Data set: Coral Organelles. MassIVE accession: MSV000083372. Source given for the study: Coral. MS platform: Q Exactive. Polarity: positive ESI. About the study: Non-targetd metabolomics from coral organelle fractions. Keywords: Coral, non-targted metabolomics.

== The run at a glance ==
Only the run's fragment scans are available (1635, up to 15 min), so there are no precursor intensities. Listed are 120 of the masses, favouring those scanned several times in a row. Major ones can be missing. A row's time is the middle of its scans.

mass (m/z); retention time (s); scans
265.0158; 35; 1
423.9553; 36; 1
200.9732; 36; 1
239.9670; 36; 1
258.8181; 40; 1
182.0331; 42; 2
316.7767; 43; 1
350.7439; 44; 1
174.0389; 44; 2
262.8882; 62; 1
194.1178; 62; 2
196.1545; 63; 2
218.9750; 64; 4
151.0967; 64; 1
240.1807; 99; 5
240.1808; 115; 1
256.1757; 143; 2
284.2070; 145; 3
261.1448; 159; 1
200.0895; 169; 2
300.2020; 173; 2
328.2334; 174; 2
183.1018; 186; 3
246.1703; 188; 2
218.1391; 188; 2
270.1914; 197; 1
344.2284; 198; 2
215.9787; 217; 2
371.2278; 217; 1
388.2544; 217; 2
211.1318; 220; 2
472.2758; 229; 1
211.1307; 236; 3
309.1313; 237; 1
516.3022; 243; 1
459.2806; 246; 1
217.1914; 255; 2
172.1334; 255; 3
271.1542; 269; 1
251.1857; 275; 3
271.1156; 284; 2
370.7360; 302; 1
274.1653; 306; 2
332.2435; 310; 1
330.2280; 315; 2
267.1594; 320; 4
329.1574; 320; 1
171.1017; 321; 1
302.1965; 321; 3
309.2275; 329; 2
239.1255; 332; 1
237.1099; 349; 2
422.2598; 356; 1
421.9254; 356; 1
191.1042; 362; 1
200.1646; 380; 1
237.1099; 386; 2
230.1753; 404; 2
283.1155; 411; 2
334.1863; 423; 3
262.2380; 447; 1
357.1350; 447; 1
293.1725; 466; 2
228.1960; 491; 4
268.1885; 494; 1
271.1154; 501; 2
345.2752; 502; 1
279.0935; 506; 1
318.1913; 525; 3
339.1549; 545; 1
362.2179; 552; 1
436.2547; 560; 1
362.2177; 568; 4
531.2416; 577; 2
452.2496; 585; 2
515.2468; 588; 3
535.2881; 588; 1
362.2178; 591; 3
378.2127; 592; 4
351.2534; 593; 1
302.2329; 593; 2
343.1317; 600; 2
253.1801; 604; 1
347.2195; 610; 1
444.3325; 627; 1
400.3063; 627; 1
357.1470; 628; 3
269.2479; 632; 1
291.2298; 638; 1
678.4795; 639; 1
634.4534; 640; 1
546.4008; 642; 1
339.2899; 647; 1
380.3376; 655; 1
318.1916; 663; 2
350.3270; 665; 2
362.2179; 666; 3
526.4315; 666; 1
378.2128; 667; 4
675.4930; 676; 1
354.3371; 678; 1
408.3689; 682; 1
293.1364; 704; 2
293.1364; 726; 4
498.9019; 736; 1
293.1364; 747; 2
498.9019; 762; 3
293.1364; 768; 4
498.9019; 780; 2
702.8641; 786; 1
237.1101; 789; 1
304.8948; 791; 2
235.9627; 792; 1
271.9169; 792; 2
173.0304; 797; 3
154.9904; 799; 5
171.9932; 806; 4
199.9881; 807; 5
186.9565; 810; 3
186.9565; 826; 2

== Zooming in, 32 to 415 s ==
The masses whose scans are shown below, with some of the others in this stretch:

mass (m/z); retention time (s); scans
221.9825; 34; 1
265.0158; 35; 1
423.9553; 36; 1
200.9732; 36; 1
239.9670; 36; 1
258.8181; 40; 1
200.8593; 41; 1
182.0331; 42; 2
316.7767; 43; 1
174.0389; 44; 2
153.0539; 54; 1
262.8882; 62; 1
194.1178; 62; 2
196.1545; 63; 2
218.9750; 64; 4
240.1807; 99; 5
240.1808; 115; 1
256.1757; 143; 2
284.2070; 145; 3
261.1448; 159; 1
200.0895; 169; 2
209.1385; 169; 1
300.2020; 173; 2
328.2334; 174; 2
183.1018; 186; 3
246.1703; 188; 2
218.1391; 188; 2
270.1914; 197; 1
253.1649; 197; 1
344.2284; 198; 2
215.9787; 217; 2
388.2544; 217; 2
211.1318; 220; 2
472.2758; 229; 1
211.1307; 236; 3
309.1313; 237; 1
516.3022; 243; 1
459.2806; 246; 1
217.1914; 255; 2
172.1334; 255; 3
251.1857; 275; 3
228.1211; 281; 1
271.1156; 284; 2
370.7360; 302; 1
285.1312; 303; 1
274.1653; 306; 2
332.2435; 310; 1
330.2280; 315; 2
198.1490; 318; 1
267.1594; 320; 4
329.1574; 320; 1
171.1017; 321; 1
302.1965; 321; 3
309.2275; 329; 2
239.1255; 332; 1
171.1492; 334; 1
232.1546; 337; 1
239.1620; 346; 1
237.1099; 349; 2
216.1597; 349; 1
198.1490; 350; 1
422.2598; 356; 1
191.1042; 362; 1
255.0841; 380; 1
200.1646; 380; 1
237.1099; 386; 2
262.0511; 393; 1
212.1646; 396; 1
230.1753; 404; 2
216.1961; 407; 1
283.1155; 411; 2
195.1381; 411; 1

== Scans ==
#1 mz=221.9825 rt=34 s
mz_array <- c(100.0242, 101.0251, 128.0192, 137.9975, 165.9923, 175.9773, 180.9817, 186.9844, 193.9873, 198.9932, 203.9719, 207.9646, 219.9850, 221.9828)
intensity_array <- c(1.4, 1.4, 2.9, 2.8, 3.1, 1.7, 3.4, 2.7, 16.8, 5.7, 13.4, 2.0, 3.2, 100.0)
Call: Mass differences fit H2O to 203.9719, CO to 193.9873, CH2O2 to 175.9773.

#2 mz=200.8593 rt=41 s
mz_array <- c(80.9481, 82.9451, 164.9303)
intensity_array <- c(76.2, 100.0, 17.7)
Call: Reads as inorganic or metal-containing ion.

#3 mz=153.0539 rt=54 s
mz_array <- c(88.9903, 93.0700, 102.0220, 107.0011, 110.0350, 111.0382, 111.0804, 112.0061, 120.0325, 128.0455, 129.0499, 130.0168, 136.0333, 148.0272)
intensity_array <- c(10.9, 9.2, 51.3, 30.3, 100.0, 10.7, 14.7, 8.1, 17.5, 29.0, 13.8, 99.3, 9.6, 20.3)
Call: By mass alone: 110.0350 C4H4N3O+, 93.0700 C7H9+.

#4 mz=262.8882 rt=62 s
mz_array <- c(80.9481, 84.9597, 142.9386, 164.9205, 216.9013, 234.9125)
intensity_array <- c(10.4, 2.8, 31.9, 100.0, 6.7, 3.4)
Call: Reads as inorganic or metal-containing ion.

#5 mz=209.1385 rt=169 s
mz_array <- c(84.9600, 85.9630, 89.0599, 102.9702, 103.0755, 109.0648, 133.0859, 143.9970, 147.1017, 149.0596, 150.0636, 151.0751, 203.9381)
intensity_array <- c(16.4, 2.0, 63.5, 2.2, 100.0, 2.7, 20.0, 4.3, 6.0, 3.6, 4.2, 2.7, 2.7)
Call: Likely COCCOCCOCCOCCO (C9H20O5, [M+H]+). Likely class: Organooxygen compounds.
Structure candidates for C9H20O5 [M+H]+, most likely first: COCCOCCOCCOCCO: 81% | other: 19%
Peak formulas, by exact mass: 89.0599: C4H9O2+ (loss of C5H12O3) | 103.0755: C5H11O2+ (loss of C4H10O3) | 133.0859: C6H13O3+ (loss of C3H8O2) | 147.1017: C7H15O3+ (loss of C2H6O2)

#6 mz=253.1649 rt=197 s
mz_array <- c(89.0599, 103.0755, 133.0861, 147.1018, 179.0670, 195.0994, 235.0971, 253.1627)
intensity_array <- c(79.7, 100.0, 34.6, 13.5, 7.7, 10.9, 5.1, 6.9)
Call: Likely 2,5,8,11,14-Pentaoxahexadecan-16-ol, COCCOCCOCCOCCOCCO (C11H24O6, [M+H]+). Likely class: Organooxygen compounds.
Structure candidates for C11H24O6 [M+H]+, most likely first: 2,5,8,11,14-Pentaoxahexadecan-16-ol, COCCOCCOCCOCCOCCO: 83% | other: 17%
Peak formulas, by exact mass: 89.0599: C4H9O2+ (loss of C7H16O4) | 103.0755: C5H11O2+ (loss of C6H14O4) | 133.0861: C6H13O3+ (loss of C5H12O3) | 147.1018: C7H15O3+ (loss of C4H10O3) | 253.1627: C11H25O6+ (precursor)

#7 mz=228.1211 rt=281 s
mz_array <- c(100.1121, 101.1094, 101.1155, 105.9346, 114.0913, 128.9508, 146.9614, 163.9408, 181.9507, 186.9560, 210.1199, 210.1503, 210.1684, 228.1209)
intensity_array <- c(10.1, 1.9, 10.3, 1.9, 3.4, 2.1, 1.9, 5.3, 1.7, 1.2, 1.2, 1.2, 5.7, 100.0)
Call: By mass alone: 114.0913 C6H12NO+, 100.1121 C6H14N+.

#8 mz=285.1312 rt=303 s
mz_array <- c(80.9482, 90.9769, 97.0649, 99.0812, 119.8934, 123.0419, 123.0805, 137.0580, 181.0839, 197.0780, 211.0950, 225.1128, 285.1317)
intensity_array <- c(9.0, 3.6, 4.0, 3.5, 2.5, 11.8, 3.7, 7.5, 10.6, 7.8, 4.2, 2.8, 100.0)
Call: Ion formula probably C12H22NaO6+.
Peak formulas, by exact mass: 97.0649: C6H9O+ (loss of C6H13NaO5) | 99.0812: C6H11O+ (loss of C6H11NaO5) | 137.0580: C6H10NaO2+ (loss of C6H12O4) | 181.0839: C8H14NaO3+ (loss of C4H8O3) | 197.0780: C8H14NaO4+ (loss of C4H8O2) | 211.0950: C9H16NaO4+ (loss of C3H6O2) | 225.1128: C12H17O4+ | 285.1317: C12H22NaO6+ (precursor)

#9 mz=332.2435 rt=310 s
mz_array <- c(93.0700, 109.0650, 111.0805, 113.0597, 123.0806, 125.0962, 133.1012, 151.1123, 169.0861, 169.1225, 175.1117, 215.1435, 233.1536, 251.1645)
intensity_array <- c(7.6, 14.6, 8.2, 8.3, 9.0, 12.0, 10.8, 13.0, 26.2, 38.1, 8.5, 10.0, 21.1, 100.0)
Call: Ion C17H34NO5+, likely [M+NH4]+ of C17H30O5; structure open.
Peak formulas, by exact mass: 93.0700: C7H9+ | 109.0650: C7H9O+ | 111.0805: C7H11O+ | 113.0597: C6H9O2+ | 125.0962: C8H13O+ | 133.1012: C10H13+ | 151.1123: C10H15O+ | 169.0861: C9H13O3+ | 169.1225: C10H17O2+ (loss of C7H17NO3) | 175.1117: C12H15O+ | 215.1435: C15H19O+ | 233.1536: C15H21O2+ | 251.1645: C15H23O3+

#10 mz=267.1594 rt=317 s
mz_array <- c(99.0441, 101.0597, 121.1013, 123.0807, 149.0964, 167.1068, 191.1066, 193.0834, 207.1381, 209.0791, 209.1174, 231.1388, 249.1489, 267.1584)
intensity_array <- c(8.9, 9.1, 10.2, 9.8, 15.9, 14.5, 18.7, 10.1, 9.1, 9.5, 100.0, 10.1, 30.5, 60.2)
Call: The ion is C15H23O4+.
Peak formulas, by exact mass: 99.0441: C5H7O2+ (loss of C10H16O2) | 101.0597: C5H9O2+ (loss of C10H14O2) | 121.1013: C9H13+ (loss of C6H10O4) | 149.0964: C10H13O+ (loss of C5H10O3) | 167.1068: C10H15O2+ (loss of C5H8O2) | 191.1066: C12H15O2+ (loss of C3H8O2) | 207.1381: C13H19O2+ (loss of C2H4O2) | 209.1174: C12H17O3+ (loss of C3H6O) | 231.1388: C15H19O2+ (loss of 2 H2O) | 249.1489: C15H21O3+ (loss of H2O) | 267.1584: C15H23O4+ (precursor)

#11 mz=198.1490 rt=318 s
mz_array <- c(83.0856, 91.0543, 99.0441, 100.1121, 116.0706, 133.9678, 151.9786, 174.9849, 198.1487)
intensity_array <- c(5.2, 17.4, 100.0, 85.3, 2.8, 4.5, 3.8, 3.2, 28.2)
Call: Ion C11H20NO2+, likely [M+H]+ of C11H19NO2; structure open.
Structure candidates for C11H19NO2 [M+H]+, most likely first: N-cyclohexyl-4-oxopentanamide, CC(=O)CCC(=O)NC1CCCCC1: 36% | other: 64%
Peak formulas, by exact mass: 83.0856: C6H11+ (loss of C5H9NO2) | 91.0543: C7H7+ | 99.0441: C5H7O2+ (loss of C6H13N) | 100.1121: C6H14N+ (loss of C5H6O2) | 198.1487: C11H20NO2+ (precursor)

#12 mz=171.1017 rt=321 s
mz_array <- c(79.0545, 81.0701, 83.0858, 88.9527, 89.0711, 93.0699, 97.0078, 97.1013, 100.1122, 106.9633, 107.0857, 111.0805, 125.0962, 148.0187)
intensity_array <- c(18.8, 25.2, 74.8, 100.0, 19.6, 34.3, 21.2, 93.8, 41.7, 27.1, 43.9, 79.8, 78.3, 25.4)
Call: The ion is C9H15O3+.
Structure candidates, most likely first: Azelaic acid, O=C(O)CCCCCCCC(=O)O as [M+H-H2O]+: 21% | oxecane-2,10-dione, O=C1CCCCCCCC(=O)O1 as [M+H]+: 6% | other: 73%
Peak formulas, by exact mass: 79.0545: C6H7+ (loss of C3H8O3) | 81.0701: C6H9+ (loss of C3H6O3) | 83.0858: C6H11+ (loss of C3H4O3) | 93.0699: C7H9+ (loss of C2H6O3) | 97.1013: C7H13+ (loss of C2H2O3) | 107.0857: C8H11+ (loss of CH2O2 + H2O) | 111.0805: C7H11O+ (loss of C2H4O2) | 125.0962: C8H13O+ (loss of CH2O2)

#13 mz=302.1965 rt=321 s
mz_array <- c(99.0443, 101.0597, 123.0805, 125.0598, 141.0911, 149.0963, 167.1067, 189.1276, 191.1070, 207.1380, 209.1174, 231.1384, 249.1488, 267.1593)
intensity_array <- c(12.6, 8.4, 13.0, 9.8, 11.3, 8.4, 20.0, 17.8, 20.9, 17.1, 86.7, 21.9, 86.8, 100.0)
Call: The ion is C15H28NO5+.
Peak formulas, by exact mass: 99.0443: C5H7O2+ | 101.0597: C5H9O2+ | 125.0598: C7H9O2+ (loss of C8H19NO3) | 141.0911: C8H13O2+ (loss of C7H15NO3) | 149.0963: C10H13O+ | 167.1067: C10H15O2+ (loss of C5H13NO3) | 189.1276: C13H17O+ | 191.1070: C12H15O2+ | 207.1380: C13H19O2+ | 209.1174: C12H17O3+ | 231.1384: C15H19O2+ | 249.1488: C15H21O3+ (loss of 2 H2O + NH3) | 267.1593: C15H23O4+ (loss of H2O + NH3)

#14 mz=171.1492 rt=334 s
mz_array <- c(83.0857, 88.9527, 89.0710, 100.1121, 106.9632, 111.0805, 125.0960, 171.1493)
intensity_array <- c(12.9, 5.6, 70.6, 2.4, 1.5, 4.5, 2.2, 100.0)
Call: Ion C9H19N2O+, likely [M+H]+ of C9H18N2O; structure open.
Structure candidates for C9H18N2O [M+H]+, most likely first: 2-amino-N-cyclohexylpropanamide, CC(N)C(=O)NC1CCCCC1: 8% | 2-(methylamino)-N-(1-methylcyclopentyl)acetamide, CNCC(=O)NC1(C)CCCC1: 4% | 1-Cyclohexyl-3-ethylurea, CCNC(=O)NC1CCCCC1: 4% | other: 84%
Peak formulas, by exact mass: 83.0857: C6H11+ (loss of C3H8N2O) | 89.0710: C3H9N2O+ (loss of C6H10) | 111.0805: C7H11O+ (loss of C2H8N2) | 171.1493: C9H19N2O+ (precursor)

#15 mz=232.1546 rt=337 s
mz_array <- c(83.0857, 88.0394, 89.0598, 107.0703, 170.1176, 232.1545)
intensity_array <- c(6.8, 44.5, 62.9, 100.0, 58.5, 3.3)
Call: The ion is C11H22NO4+.
Peak formulas, by exact mass: 83.0857: C6H11+ (loss of C5H11NO4) | 88.0394: C3H6NO2+ (loss of C8H16O2) | 89.0598: C4H9O2+ (loss of C7H13NO2) | 107.0703: C4H11O3+ (loss of C7H11NO) | 170.1176: C9H16NO2+ (loss of C2H6O2) | 232.1545: C11H22NO4+ (precursor)

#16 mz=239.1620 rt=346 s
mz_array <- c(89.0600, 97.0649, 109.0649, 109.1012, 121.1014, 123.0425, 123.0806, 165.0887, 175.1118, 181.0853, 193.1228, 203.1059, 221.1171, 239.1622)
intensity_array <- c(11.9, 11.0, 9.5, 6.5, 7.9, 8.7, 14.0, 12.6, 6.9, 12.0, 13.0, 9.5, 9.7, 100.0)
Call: Ion formula probably C12H24NaO3+. The call may need more than this one scan.
Peak formulas, by exact mass: 97.0649: C6H9O+ | 109.0649: C7H9O+ | 109.1012: C8H13+ | 121.1014: C9H13+ | 165.0887: C8H14NaO2+ (loss of C4H10O) | 239.1622: C12H24NaO3+ (precursor)

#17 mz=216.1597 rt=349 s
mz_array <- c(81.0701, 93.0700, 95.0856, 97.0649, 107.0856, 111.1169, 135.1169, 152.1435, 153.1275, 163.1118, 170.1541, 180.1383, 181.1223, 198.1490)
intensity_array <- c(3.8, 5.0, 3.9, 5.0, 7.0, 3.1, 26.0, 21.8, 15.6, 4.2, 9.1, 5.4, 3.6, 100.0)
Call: Ion C11H22NO3+, likely [M+H]+ of C11H21NO3; structure open.
Structure candidates for C11H21NO3 [M+H]+, most likely first: 11-amino-11-oxoundecanoic acid, NC(=O)CCCCCCCCCC(=O)O (in silico): 19% | 11-amino-2-oxoundecanoic acid, NCCCCCCCCCC(=O)C(=O)O: 3% | other: 78%
Peak formulas, by exact mass: 93.0700: C7H9+ | 97.0649: C6H9O+ (loss of C5H13NO2) | 107.0856: C8H11+ | 135.1169: C10H15+ | 152.1435: C10H18N+ (loss of CH2O2 + H2O) | 153.1275: C10H17O+ (loss of CH5NO2) | 163.1118: C11H15O+ (loss of 2 H2O + NH3) | 170.1541: C10H20NO+ (loss of CH2O2) | 180.1383: C11H18NO+ (loss of 2 H2O) | 198.1490: C11H20NO2+ (loss of H2O)

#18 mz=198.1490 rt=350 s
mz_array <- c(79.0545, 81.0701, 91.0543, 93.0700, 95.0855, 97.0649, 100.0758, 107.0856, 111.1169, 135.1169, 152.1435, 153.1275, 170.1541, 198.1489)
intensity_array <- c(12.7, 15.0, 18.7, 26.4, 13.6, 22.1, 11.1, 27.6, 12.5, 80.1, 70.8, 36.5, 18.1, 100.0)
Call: Appears at about the same time as scan 17, and the two masses fit one molecule, C11H21NO3, as [M+H]+ there and [M+H-H2O]+ here. The ion is then C11H20NO2+.
Peak formulas, by exact mass: 79.0545: C6H7+ (loss of C5H13NO2) | 81.0701: C6H9+ (loss of C5H11NO2) | 91.0543: C7H7+ | 93.0700: C7H9+ (loss of C4H11NO2) | 95.0855: C7H11+ (loss of C4H9NO2) | 97.0649: C6H9O+ (loss of C5H11NO) | 100.0758: C5H10NO+ (loss of C6H10O) | 107.0856: C8H11+ (loss of C3H9NO2) | 111.1169: C8H15+ (loss of C3H5NO2) | 135.1169: C10H15+ (loss of CH5NO2) | 152.1435: C10H18N+ (loss of CH2O2) | 153.1275: C10H17O+ (loss of CH3NO) | 170.1541: C10H20NO+ (loss of CO) | 198.1489: C11H20NO2+ (precursor)

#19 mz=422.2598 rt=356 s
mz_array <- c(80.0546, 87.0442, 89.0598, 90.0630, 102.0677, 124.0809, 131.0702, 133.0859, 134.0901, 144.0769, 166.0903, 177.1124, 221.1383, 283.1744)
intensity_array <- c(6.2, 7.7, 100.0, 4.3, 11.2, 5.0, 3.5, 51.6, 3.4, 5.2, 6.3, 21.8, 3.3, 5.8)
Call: By mass alone: 144.0769 C5H10N3O2+, 133.0859 C6H13O3+, 89.0598 C4H9O2+, 87.0442 C4H7O2+.

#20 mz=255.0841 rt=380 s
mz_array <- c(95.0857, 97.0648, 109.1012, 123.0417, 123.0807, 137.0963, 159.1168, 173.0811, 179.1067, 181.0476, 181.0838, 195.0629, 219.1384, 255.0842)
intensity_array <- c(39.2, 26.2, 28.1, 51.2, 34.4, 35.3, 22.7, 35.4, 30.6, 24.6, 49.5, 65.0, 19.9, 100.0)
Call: Ion C10H16NaO6+, likely [M+Na]+ of C10H16O6; structure open.
Structure candidates for C10H16O6 [M+Na]+, most likely first: 1,3-diacetyloxypropan-2-yl propanoate, CCC(=O)OC(COC(C)=O)COC(C)=O: 19% | Glycerol 1-propanoate diacetate, CCC(=O)OCC(COC(C)=O)OC(C)=O: 9% | other: 72%
Peak formulas, by exact mass: 95.0857: C7H11+ (loss of C3H5NaO6) | 97.0648: C6H9O+ (loss of C4H7NaO5) | 109.1012: C8H13+ (loss of C2H3NaO6) | 137.0963: C9H13O+ (loss of CH3NaO5) | 173.0811: C8H13O4+ (loss of C2H3NaO2) | 181.0476: C7H10NaO4+ (loss of C3H6O2) | 181.0838: C8H14NaO3+ (loss of C2H2O3) | 195.0629: C8H12NaO4+ (loss of C2H4O2) | 255.0842: C10H16NaO6+ (precursor)

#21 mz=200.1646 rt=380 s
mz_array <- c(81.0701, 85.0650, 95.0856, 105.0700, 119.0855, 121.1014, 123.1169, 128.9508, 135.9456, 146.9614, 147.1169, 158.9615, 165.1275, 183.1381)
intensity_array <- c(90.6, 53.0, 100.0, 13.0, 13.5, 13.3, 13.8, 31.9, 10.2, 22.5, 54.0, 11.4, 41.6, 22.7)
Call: The ion is C11H22NO2+.
Peak formulas, by exact mass: 81.0701: C6H9+ (loss of C5H13NO2) | 85.0650: C5H9O+ (loss of C6H13NO) | 95.0856: C7H11+ (loss of C4H11NO2) | 105.0700: C8H9+ | 119.0855: C9H11+ | 121.1014: C9H13+ | 123.1169: C9H15+ (loss of C2H7NO2) | 147.1169: C11H15+ (loss of 2 H2O + NH3) | 165.1275: C11H17O+ (loss of H2O + NH3) | 183.1381: C11H19O2+ (loss of NH3)

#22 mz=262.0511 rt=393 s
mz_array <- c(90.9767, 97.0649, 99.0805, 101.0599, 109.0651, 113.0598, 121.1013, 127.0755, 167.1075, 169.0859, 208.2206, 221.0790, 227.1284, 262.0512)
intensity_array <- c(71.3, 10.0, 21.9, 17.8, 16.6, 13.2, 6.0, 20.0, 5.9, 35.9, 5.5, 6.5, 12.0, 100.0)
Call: By mass alone: 127.0755 C7H11O2+, 113.0598 C6H9O2+, 109.0651 C7H9O+, 101.0599 C5H9O2+, 99.0805 C6H11O+, 97.0649 C6H9O+.

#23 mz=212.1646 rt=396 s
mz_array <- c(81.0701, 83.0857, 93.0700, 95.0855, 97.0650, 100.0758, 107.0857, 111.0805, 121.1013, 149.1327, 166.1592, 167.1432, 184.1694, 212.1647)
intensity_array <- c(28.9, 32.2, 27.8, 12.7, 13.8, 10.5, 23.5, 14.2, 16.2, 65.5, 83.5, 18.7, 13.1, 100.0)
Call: The ion is C12H22NO2+.
Peak formulas, by exact mass: 81.0701: C6H9+ (loss of C6H13NO2) | 83.0857: C6H11+ (loss of C6H11NO2) | 93.0700: C7H9+ (loss of C5H13NO2) | 95.0855: C7H11+ (loss of C5H11NO2) | 97.0650: C6H9O+ (loss of C6H13NO) | 100.0758: C5H10NO+ (loss of C7H12O) | 107.0857: C8H11+ (loss of C4H11NO2) | 111.0805: C7H11O+ (loss of C5H11NO) | 121.1013: C9H13+ (loss of C3H9NO2) | 149.1327: C11H17+ (loss of CH5NO2) | 166.1592: C11H20N+ (loss of CH2O2) | 167.1432: C11H19O+ (loss of CH3NO) | 184.1694: C11H22NO+ (loss of CO) | 212.1647: C12H22NO2+ (precursor)

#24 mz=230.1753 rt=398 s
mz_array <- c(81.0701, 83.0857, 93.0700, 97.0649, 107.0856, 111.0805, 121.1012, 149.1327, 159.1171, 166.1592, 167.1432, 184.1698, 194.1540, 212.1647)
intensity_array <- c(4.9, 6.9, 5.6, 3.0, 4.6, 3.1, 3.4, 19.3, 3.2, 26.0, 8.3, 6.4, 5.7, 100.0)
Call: Ion C12H24NO3+, likely [M+H]+ of C12H23NO3; structure open. Likely class: Fatty Acyls.
Structure candidates for C12H23NO3 [M+H]+, most likely first: 12-amino-12-oxododecanoic acid, NC(=O)CCCCCCCCCCC(=O)O (in silico): 21% | other: 79%
Peak formulas, by exact mass: 81.0701: C6H9+ (loss of C6H15NO3) | 83.0857: C6H11+ (loss of C6H13NO3) | 93.0700: C7H9+ | 107.0856: C8H11+ | 149.1327: C11H17+ | 166.1592: C11H20N+ (loss of CH2O2 + H2O) | 167.1432: C11H19O+ (loss of CH5NO2) | 184.1698: C11H22NO+ (loss of CH2O2) | 194.1540: C12H20NO+ (loss of 2 H2O) | 212.1647: C12H22NO2+ (loss of H2O)

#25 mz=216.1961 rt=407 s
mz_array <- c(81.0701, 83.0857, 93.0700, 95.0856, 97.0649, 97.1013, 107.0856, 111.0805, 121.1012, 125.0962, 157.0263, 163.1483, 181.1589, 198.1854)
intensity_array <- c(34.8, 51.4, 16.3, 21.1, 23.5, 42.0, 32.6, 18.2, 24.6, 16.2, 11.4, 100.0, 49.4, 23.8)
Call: The ion is C12H26NO2+.
Peak formulas, by exact mass: 81.0701: C6H9+ | 83.0857: C6H11+ (loss of C6H15NO2) | 93.0700: C7H9+ | 95.0856: C7H11+ | 97.0649: C6H9O+ | 97.1013: C7H13+ (loss of C5H13NO2) | 107.0856: C8H11+ | 111.0805: C7H11O+ | 121.1012: C9H13+ | 163.1483: C12H19+ (loss of 2 H2O + NH3) | 181.1589: C12H21O+ (loss of H2O + NH3) | 198.1854: C12H24NO+ (loss of H2O)

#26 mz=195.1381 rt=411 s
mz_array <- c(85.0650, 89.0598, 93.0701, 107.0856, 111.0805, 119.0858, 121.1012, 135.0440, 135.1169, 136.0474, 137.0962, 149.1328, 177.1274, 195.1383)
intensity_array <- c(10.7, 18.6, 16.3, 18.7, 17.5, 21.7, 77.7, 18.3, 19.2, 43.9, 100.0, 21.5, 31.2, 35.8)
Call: The ion is C12H19O2+.
Structure candidates for C12H18O2 [M+H]+, most likely first: 3,4,4-trimethyl-5-(2-oxopropyl)cyclohex-2-en-1-one, CC(=O)CC1CC(=O)C=C(C)C1(C)C: 11% | 7,7-dimethyl-1-(2-oxopropyl)bicyclo[2.2.1]heptan-2-one, CC(=O)CC12CCC(CC1=O)C2(C)C: 7% | other: 82%
Peak formulas, by exact mass: 85.0650: C5H9O+ (loss of C7H10O) | 93.0701: C7H9+ (loss of C5H10O2) | 107.0856: C8H11+ (loss of C4H8O2) | 111.0805: C7H11O+ (loss of C5H8O) | 119.0858: C9H11+ (loss of C3H8O2) | 121.1012: C9H13+ (loss of C3H6O2) | 135.1169: C10H15+ (loss of C2H4O2) | 137.0962: C9H13O+ (loss of C3H6O) | 149.1328: C11H17+ (loss of CH2O2) | 177.1274: C12H17O+ (loss of H2O) | 195.1383: C12H19O2+ (precursor)

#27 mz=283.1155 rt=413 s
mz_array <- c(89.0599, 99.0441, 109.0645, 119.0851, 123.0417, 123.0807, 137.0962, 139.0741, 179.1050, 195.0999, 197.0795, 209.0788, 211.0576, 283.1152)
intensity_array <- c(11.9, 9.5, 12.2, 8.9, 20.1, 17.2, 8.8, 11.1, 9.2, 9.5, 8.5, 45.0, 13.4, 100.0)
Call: Ion formula probably C12H20NaO6+.
Structure candidates for C12H20O6 [M+Na]+, most likely first: 1,2,3-tripropanoylglycerol, CCC(=O)OCC(COC(=O)CC)OC(=O)CC: 25% | 1-[2,3-bis(2-oxopropoxy)propoxy]propan-2-one, CC(=O)COCC(COCC(C)=O)OCC(C)=O: 8% | other: 67%
Peak formulas, by exact mass: 89.0599: C4H9O2+ (loss of C8H11NaO4) | 99.0441: C5H7O2+ (loss of C7H13NaO4) | 109.0645: C7H9O+ (loss of C5H11NaO5) | 119.0851: C9H11+ | 137.0962: C9H13O+ (loss of C3H7NaO5) | 139.0741: C6H12NaO2+ (loss of C6H8O4) | 179.1050: C9H16NaO2+ (loss of C3H4O4) | 195.0999: C9H16NaO3+ (loss of C3H4O3) | 197.0795: C8H14NaO4+ (loss of C4H6O2) | 209.0788: C9H14NaO4+ (loss of C3H6O2) | 211.0576: C8H12NaO5+ (loss of C4H8O) | 283.1152: C12H20NaO6+ (precursor)

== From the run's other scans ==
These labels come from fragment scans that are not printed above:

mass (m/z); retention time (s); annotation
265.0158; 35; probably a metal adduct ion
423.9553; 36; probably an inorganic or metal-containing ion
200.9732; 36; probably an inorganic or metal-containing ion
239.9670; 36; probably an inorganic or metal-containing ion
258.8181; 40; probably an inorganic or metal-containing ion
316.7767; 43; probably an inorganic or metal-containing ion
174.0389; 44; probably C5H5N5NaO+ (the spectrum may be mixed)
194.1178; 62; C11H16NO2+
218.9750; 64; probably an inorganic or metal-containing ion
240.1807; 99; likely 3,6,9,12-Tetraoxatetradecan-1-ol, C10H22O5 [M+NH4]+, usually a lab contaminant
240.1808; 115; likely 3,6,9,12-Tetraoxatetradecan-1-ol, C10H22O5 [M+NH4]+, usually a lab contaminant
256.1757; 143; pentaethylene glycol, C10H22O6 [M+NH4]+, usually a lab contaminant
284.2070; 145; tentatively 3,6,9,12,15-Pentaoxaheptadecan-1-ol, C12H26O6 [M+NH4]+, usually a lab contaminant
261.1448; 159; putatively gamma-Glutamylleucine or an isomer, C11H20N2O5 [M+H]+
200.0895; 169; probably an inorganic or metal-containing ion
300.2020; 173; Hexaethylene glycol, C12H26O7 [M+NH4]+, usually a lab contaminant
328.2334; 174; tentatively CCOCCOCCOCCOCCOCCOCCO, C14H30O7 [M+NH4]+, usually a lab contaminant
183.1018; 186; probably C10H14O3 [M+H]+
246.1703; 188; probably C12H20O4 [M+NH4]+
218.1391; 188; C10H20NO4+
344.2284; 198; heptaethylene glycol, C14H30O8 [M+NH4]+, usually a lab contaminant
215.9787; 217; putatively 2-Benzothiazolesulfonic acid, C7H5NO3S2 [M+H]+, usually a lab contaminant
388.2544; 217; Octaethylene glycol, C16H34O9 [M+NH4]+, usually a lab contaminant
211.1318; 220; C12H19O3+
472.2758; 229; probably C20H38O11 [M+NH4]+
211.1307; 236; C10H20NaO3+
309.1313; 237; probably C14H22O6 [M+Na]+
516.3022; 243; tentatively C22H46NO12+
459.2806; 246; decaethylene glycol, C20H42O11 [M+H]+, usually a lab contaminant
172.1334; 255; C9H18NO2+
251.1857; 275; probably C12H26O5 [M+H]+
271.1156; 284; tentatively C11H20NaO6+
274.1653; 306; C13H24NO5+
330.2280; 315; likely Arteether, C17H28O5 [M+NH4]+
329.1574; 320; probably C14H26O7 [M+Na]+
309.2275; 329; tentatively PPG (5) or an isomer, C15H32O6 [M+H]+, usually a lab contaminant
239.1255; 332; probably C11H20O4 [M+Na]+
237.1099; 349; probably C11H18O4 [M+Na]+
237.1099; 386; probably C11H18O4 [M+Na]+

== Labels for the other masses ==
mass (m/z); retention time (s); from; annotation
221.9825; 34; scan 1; unassigned
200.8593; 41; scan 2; probably an inorganic or metal-containing ion
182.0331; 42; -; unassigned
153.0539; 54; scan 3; unassigned
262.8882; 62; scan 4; probably an inorganic or metal-containing ion
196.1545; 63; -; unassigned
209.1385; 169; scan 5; likely COCCOCCOCCOCCO, C9H20O5 [M+H]+, usually a lab contaminant
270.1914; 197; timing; probably [M+NH4]+ of the molecule that gives 253.1649 (likely 2,5,8,11,14-Pentaoxahexadecan-16-ol), usually a lab contaminant
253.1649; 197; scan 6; likely 2,5,8,11,14-Pentaoxahexadecan-16-ol, C11H24O6 [M+H]+, usually a lab contaminant
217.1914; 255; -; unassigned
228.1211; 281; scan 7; unassigned
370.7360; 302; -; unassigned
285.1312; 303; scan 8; tentatively C12H22NaO6+
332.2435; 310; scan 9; probably C17H30O5 [M+NH4]+
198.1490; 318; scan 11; probably C11H19NO2 [M+H]+
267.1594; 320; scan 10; C15H23O4+
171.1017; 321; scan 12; C9H15O3+
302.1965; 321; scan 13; C15H28NO5+
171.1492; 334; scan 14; probably C9H18N2O [M+H]+
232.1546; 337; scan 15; C11H22NO4+
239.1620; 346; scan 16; tentatively C12H24NaO3+
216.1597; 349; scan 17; probably C11H21NO3 [M+H]+
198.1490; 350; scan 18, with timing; probably [M+H-H2O]+ of the molecule that gives 216.1597 (C11H21NO3)
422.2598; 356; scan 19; unassigned
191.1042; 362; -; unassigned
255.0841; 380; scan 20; probably C10H16O6 [M+Na]+
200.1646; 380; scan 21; C11H22NO2+
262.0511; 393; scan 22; unassigned
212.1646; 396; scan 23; C12H22NO2+
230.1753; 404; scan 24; probably C12H23NO3 [M+H]+
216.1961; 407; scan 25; C12H26NO2+
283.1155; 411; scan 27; tentatively C12H20NaO6+
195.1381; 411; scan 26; C12H19O2+

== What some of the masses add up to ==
- At 197 s, 2 masses probably come from one molecule, likely 2,5,8,11,14-Pentaoxahexadecan-16-ol (C11H24O6), usually a lab contaminant: 253.1649 [M+H]+ and 270.1914 [M+NH4]+.
- At 349 s, 2 masses probably come from one molecule, C11H21NO3: 216.1597 [M+H]+ and 198.1490 [M+H-H2O]+.